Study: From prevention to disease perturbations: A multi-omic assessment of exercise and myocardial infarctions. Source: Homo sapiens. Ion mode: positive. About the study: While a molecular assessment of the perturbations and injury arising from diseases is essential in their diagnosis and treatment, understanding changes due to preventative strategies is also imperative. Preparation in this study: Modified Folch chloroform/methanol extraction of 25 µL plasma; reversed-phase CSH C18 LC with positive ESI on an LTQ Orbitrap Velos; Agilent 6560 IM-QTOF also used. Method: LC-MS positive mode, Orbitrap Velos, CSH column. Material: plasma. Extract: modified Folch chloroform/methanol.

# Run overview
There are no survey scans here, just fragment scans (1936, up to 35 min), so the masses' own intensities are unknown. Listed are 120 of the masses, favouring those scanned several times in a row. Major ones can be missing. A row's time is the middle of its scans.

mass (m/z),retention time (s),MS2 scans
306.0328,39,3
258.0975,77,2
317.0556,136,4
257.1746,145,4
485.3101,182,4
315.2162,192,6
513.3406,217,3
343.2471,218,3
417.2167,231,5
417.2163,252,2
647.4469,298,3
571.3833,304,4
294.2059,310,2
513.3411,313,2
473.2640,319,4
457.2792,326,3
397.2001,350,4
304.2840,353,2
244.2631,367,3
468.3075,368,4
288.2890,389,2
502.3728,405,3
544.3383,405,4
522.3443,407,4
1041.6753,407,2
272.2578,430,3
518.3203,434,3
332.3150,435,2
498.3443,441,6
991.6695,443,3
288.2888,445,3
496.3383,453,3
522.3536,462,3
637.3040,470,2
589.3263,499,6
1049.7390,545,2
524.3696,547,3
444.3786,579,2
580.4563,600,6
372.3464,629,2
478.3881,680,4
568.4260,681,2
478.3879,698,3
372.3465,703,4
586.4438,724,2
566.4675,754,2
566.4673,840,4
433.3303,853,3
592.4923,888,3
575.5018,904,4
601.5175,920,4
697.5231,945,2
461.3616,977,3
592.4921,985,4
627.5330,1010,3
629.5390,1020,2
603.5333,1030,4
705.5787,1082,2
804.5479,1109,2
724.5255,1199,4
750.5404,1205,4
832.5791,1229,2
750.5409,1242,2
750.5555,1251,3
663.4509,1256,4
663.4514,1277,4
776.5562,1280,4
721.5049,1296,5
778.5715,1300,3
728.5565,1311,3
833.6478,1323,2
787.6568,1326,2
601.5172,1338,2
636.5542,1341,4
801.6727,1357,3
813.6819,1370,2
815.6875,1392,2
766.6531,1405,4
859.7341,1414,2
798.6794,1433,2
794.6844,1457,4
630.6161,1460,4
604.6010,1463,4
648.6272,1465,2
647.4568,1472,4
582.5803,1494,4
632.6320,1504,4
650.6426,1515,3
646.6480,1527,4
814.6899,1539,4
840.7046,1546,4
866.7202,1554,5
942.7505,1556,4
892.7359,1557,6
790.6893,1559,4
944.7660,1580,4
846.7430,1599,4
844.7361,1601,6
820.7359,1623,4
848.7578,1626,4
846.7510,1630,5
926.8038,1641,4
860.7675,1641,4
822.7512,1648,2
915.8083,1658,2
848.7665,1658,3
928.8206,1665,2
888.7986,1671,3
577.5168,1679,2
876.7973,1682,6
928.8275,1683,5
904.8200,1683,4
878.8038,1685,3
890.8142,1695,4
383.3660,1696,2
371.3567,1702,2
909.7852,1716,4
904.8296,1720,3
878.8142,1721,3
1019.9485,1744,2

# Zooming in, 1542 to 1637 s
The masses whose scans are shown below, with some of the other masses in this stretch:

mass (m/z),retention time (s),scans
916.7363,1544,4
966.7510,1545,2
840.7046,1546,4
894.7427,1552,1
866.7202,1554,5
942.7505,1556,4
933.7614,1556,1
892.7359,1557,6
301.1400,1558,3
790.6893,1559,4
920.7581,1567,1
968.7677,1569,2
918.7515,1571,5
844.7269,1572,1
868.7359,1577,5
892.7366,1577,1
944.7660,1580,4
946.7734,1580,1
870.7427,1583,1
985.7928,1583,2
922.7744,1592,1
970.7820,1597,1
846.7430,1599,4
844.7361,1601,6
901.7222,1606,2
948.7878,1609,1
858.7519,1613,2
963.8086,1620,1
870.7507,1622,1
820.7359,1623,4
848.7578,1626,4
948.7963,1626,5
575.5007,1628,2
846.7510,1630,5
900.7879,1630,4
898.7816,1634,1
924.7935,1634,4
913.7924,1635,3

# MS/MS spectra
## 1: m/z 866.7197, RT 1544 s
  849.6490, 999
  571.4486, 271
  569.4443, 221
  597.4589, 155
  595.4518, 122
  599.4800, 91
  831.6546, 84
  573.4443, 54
The ion is C55H96NO6+. A better scan would help confirm this. Much of the strong signal is not assigned to this ion.

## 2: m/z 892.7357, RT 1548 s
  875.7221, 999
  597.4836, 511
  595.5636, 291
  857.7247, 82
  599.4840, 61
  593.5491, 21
The ion is C57H98NO6+. A better scan would help confirm this.

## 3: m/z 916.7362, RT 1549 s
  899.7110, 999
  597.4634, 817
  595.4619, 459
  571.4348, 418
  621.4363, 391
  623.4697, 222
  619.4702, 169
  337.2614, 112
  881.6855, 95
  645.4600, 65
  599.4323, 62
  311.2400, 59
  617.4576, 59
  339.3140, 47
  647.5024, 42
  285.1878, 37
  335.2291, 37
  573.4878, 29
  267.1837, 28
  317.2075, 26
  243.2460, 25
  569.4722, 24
Best ion formula, uncertain: C59H98NO6+.
Assigned peaks: 337.2614: C20H35NO3+•; 571.4348: C36H59O5+; 597.4634: C42H61O2+; 617.4576: C41H61O4+; 619.4702: C41H63O4+; 621.4363: C39H59NO5+•; 647.5024: C43H67O4+; 899.7110: C59H95O6+

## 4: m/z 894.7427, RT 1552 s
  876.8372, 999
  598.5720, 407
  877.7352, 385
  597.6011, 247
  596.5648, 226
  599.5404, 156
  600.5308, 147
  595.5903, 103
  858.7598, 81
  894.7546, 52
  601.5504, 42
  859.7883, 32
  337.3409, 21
Best ion formula, uncertain: C57H98NO6+. The selected precursor is its M+2 isotope peak.

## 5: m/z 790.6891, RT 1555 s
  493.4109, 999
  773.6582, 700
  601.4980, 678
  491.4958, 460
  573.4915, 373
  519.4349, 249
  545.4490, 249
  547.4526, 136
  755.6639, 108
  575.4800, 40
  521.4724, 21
The ion is C49H92NO6+.

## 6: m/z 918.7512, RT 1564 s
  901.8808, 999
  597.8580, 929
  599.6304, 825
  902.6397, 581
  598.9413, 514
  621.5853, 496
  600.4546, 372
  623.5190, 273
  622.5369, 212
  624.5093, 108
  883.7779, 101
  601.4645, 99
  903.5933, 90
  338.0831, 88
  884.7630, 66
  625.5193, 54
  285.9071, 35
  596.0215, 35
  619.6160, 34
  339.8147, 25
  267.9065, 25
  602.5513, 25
Best ion formula, uncertain: C59H100NO6+. Much of the strong signal is not assigned to this ion.

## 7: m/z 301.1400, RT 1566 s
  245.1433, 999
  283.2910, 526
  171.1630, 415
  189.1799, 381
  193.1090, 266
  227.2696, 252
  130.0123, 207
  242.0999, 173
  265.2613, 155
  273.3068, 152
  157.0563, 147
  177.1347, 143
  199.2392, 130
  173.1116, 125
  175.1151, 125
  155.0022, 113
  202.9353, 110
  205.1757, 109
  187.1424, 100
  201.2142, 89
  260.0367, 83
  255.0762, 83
Best ion formula, uncertain: C16H22NaO4+. A better scan would help confirm this.

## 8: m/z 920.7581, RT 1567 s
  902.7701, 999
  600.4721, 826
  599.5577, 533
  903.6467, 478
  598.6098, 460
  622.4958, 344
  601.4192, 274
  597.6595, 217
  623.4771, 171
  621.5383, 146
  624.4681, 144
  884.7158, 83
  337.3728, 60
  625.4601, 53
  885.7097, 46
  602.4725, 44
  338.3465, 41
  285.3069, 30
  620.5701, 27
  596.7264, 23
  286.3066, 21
Best ion formula, uncertain: C59H100NO6+. The selected precursor is its M+2 isotope peak.

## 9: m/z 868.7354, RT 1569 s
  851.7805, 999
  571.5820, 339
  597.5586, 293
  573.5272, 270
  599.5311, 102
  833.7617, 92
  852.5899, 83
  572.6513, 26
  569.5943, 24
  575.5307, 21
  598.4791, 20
Best ion formula, uncertain: C55H98NO6+.

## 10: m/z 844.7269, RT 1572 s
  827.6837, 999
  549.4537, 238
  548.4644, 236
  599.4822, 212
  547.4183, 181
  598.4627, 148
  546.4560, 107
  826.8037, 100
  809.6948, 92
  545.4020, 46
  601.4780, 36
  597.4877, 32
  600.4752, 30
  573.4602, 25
The ion is C53H96NO6+. The selected precursor is its M+2 isotope peak.

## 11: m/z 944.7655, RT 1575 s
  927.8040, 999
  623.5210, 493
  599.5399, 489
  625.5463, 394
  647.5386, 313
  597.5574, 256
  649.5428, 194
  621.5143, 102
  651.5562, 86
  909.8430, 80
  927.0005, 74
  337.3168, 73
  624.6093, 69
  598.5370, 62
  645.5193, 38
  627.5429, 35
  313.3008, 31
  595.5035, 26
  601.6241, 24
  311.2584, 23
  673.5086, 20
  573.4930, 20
Best ion formula, uncertain: C61H102NO6+.

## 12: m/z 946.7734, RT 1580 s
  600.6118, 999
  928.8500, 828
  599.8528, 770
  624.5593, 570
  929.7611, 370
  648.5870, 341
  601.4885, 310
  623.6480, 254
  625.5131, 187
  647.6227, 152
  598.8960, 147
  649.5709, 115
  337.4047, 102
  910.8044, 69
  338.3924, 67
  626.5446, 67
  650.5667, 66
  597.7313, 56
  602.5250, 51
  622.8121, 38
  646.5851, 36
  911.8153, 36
The ion is C61H102NO6+. The selected precursor is its M+2 isotope peak.

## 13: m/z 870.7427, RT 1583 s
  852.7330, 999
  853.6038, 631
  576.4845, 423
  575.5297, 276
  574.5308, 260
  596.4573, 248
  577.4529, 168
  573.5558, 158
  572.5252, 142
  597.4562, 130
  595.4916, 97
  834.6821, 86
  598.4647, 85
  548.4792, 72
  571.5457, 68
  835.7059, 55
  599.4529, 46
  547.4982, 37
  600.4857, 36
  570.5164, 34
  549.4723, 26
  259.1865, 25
Best ion formula, uncertain: C55H98NO6+. The selected precursor is its M+2 isotope peak.

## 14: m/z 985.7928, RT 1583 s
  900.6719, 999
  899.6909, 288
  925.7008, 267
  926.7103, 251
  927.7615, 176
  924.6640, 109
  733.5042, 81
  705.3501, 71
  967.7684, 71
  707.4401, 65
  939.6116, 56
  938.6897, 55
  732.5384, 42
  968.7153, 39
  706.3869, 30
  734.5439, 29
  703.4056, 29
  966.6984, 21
The ion is C63H105N2O6+. Another ion of the same compound would help confirm this.

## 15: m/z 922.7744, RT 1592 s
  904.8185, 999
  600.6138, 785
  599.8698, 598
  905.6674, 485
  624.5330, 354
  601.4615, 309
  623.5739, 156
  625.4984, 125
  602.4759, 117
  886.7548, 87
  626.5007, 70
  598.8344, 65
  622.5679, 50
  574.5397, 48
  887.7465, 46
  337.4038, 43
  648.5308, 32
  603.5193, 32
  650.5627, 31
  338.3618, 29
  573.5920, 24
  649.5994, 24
Best ion formula, uncertain: C59H102NO6+. The selected precursor is its M+2 isotope peak.

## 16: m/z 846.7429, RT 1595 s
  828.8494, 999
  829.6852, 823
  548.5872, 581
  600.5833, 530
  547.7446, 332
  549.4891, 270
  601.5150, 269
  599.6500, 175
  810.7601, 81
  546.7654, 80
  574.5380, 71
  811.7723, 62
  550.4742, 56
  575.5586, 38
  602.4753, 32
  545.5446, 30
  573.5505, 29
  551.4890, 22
Best ion formula, uncertain: C53H98NO6+. The selected precursor is its M+2 isotope peak.

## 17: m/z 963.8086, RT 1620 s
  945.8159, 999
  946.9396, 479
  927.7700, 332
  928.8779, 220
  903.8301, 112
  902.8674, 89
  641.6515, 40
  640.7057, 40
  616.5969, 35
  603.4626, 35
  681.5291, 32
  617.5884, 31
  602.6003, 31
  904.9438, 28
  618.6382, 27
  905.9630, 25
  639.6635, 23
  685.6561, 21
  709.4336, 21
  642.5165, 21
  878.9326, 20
Best ion formula, uncertain: C61H107N2O6+. Another ion of the same compound would help confirm this. Much of the strong signal is not assigned to this ion.

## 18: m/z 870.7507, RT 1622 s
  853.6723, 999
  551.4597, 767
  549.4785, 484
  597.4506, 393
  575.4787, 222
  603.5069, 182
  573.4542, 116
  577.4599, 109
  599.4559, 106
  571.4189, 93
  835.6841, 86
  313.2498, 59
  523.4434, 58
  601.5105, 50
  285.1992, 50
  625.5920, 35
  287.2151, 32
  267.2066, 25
Best ion formula, uncertain: C55H100NO6+. Much of the strong signal is not assigned to this ion.

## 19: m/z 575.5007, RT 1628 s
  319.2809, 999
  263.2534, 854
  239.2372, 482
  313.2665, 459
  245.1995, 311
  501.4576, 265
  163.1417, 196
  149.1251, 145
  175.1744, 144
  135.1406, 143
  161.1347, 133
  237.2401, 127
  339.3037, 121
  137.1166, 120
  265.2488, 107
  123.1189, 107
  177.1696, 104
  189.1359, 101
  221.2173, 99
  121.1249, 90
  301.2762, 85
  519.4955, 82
The ion is C37H67O4+. A better scan would help confirm this. Much of the strong signal is not assigned to this ion.

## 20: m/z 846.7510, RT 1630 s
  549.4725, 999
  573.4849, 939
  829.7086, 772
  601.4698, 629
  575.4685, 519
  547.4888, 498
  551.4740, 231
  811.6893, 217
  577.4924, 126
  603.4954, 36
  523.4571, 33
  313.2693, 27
The ion is C53H100NO6+. A better scan would help confirm this.

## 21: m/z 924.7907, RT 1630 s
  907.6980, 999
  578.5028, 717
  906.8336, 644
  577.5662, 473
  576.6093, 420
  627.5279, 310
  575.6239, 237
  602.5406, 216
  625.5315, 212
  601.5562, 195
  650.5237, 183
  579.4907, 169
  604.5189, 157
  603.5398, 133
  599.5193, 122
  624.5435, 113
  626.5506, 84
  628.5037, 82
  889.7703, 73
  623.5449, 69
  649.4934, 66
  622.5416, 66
Best ion formula, uncertain: C59H104NO6+. The selected precursor is its M+2 isotope peak.

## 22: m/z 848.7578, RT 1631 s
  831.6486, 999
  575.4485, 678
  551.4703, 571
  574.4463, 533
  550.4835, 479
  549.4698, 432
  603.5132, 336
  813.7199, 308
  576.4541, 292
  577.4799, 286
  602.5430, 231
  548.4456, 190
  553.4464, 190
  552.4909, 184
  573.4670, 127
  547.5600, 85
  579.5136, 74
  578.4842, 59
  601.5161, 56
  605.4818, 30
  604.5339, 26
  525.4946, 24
The ion is C53H100NO6+. The selected precursor is its M+2 isotope peak.

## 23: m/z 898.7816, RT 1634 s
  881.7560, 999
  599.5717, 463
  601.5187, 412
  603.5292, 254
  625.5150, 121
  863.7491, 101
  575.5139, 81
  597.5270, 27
Best ion formula, uncertain: C57H104NO6+.
Assigned peaks: 601.5187: C39H69O4+; 863.7491: C57H99O5+; 881.7560: C57H101O6+

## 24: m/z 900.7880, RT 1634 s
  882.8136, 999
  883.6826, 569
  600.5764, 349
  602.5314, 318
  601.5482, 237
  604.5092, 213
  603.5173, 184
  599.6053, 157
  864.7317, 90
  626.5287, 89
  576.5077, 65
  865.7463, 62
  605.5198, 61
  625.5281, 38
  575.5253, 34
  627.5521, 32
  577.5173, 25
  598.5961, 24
Best ion formula, uncertain: C57H104NO6+. The selected precursor is its M+2 isotope peak.

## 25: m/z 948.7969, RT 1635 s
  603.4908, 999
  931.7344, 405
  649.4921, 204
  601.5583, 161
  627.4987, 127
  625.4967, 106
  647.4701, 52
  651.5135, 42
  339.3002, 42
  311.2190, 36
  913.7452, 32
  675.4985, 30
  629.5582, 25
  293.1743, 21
Best ion formula, uncertain: C61H106NO6+. A better scan would help confirm this.

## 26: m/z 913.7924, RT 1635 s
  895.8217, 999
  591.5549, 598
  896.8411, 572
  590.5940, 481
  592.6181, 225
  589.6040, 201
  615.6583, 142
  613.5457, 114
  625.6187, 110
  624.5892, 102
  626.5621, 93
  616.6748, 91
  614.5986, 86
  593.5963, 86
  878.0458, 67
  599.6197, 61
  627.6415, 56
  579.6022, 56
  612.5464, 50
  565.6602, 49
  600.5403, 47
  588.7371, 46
Best ion formula, uncertain: C57H105N2O6+. Another ion of the same compound would help confirm this.

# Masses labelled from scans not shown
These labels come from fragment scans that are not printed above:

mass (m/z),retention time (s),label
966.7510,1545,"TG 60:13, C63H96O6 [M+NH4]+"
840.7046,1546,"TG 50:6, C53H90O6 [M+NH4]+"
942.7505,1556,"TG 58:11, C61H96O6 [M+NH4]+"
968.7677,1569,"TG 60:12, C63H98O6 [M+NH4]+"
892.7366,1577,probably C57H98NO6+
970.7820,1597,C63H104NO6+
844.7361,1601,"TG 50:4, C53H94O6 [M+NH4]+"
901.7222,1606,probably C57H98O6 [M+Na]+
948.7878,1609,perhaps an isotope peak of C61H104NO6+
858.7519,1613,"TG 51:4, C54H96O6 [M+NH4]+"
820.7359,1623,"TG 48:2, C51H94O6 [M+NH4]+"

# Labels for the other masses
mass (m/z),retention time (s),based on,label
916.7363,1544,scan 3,tentatively C59H98NO6+
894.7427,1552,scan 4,perhaps an isotope peak of C57H98NO6+
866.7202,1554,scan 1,probably C55H96NO6+ (the spectrum may be mixed)
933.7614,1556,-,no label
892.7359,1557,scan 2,probably C57H98NO6+
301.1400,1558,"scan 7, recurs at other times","tentatively C16H22NaO4+ (perhaps background, or a peak's tail)"
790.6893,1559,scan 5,probably C49H92NO6+
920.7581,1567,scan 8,perhaps an isotope peak of C59H100NO6+
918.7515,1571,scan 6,tentatively C59H100NO6+ (the spectrum may be mixed)
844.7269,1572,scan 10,perhaps an isotope peak of C53H96NO6+
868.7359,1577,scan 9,tentatively C55H98NO6+
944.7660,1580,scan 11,tentatively C61H102NO6+
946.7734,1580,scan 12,perhaps an isotope peak of C61H102NO6+
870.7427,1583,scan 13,perhaps an isotope peak of C55H98NO6+
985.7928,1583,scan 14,probably C63H105N2O6+
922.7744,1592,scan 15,perhaps an isotope peak of C59H102NO6+
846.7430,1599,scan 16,perhaps an isotope peak of C53H98NO6+
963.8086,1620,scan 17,tentatively C61H107N2O6+ (the spectrum may be mixed)
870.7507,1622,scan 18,tentatively C55H100NO6+ (the spectrum may be mixed)
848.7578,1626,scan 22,perhaps an isotope peak of C53H100NO6+
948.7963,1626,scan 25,tentatively C61H106NO6+
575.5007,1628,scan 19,probably C37H67O4+ (the spectrum may be mixed)
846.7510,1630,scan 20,probably C53H100NO6+
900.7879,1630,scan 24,perhaps an isotope peak of C57H104NO6+
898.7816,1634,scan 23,tentatively C57H104NO6+
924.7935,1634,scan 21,perhaps an isotope peak of C59H104NO6+
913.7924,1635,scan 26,tentatively C57H105N2O6+